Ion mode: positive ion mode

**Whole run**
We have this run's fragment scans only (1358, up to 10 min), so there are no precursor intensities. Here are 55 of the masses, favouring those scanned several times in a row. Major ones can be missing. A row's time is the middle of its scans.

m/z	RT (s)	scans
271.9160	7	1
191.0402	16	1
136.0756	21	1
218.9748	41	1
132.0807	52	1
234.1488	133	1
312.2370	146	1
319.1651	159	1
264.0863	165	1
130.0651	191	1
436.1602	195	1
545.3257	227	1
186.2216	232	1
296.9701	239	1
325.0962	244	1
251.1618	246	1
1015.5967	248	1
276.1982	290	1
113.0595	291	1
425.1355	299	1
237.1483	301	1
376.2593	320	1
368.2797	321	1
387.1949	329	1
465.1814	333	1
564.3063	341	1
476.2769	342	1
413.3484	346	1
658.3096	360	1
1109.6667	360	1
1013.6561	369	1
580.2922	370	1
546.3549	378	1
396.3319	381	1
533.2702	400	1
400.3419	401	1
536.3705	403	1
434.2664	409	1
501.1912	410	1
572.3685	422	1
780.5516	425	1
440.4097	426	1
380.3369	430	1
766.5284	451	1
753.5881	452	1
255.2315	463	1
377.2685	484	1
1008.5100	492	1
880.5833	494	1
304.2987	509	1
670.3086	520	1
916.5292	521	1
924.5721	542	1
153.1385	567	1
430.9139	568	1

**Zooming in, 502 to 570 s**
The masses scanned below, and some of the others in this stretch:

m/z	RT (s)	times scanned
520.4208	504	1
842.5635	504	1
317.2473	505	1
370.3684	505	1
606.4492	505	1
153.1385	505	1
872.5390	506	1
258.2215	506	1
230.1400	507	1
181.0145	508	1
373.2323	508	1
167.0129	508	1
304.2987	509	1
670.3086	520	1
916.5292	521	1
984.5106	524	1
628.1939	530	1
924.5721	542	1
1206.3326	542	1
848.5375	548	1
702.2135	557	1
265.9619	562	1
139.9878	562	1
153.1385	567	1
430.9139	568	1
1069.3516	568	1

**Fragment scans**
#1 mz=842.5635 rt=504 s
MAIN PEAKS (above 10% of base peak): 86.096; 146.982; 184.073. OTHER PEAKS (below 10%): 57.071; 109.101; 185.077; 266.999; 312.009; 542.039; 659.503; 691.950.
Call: Tentative composition C47H82NNaO8P+.
Peak formulas, by exact mass:
- m/z 57.071 C4H9+
- m/z 86.096 C5H12N+
- m/z 109.101 C8H13+
- m/z 146.982 C2H5NaO4P+

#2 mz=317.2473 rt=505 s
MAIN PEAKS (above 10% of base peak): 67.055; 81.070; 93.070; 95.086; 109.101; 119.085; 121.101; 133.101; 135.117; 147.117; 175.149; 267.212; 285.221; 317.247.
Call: A weak lead: FA 20:5 methyl ester, C21H32O2, [M+H]+.
Peak formulas, by exact mass:
- m/z 67.055 C5H7+
- m/z 81.070 C6H9+
- m/z 93.070 C7H9+
- m/z 95.086 C7H11+
- m/z 109.101 C8H13+
- m/z 119.085 C9H11+
- m/z 121.101 C9H13+
- m/z 133.101 C10H13+
- m/z 135.117 C10H15+
- m/z 147.117 C11H15+
- m/z 175.149 C13H19+
- m/z 285.221 C20H29O+ (loss of CH4O)
- m/z 317.247 C21H33O2+ precursor

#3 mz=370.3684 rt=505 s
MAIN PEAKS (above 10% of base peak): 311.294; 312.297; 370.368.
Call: Likely Choline stearate, CCCCCCCCCCCCCCCCCC(=O)OCC[N+](C)(C)C or a close isomer (C23H48NO2, [M]+).
Peak formulas, by exact mass:
- m/z 311.294 C20H39O2+ (loss of C3H9N)
- m/z 370.368 C23H48NO2+ precursor

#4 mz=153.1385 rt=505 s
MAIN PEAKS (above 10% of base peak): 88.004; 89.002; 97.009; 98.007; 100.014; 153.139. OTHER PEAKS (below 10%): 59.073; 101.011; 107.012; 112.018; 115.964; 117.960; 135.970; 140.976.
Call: Tentative composition C9H17N2+. Another ion of the same compound would help confirm this.

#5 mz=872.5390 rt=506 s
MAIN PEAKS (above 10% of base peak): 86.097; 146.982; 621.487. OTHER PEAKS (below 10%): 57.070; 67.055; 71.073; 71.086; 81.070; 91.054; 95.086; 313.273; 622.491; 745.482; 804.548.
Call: By mass alone: 95.086 C7H11+, 91.054 C7H7+, 86.097 C5H12N+, 81.070 C6H9+, 71.086 C5H11+, 57.070 C4H9+.

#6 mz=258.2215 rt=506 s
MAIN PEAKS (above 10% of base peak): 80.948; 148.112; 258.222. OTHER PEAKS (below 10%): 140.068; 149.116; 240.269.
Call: Likely formula C18H27N ([M+H]+, ion C18H28N+). This scan alone may not settle the call.
Peak formulas, by exact mass:
- m/z 148.112 C10H14N+
- m/z 258.222 C18H28N+ precursor

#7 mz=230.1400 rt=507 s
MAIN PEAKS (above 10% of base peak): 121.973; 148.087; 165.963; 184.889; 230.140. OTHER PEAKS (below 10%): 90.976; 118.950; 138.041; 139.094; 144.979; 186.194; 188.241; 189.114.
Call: Tentative composition C12H16N5+. Another ion of the same compound would help confirm this.

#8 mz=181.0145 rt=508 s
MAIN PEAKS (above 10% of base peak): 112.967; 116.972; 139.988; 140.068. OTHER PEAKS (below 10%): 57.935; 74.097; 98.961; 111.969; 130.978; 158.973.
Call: Likely inorganic or metal-containing ion.

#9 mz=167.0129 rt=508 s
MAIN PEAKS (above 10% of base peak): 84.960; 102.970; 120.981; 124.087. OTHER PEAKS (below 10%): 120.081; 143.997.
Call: Likely inorganic or metal-containing ion.

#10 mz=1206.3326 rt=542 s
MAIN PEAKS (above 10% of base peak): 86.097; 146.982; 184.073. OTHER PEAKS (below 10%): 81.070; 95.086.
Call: By mass alone: 95.086 C7H11+, 86.097 C5H12N+.

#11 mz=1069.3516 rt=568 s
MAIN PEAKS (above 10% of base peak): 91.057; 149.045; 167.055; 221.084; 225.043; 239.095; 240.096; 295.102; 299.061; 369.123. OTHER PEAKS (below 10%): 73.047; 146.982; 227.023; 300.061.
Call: Likely siloxane background ion.

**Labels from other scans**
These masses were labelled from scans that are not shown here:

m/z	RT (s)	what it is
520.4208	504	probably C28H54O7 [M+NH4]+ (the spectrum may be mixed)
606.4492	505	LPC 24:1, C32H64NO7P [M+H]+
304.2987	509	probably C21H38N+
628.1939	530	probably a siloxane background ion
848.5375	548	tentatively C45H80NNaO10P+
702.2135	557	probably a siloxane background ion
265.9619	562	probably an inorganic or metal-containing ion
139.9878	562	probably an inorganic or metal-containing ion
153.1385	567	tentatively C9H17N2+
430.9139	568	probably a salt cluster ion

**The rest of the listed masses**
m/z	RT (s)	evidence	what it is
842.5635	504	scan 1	tentatively C47H82NNaO8P+
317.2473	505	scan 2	tentatively FA 20:5 methyl ester, C21H32O2 [M+H]+
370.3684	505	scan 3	likely Choline stearate or an isomer, C23H48NO2 [M]+
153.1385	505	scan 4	tentatively C9H17N2+
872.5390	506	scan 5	unlabelled
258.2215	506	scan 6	probably C18H27N [M+H]+
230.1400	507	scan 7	tentatively C12H16N5+
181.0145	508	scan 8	probably an inorganic or metal-containing ion
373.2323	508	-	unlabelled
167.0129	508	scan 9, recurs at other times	probably an inorganic or metal-containing ion (perhaps background, or a peak's tail)
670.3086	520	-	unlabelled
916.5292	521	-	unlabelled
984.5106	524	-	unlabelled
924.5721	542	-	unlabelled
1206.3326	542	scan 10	unlabelled
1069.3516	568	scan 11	probably a siloxane background ion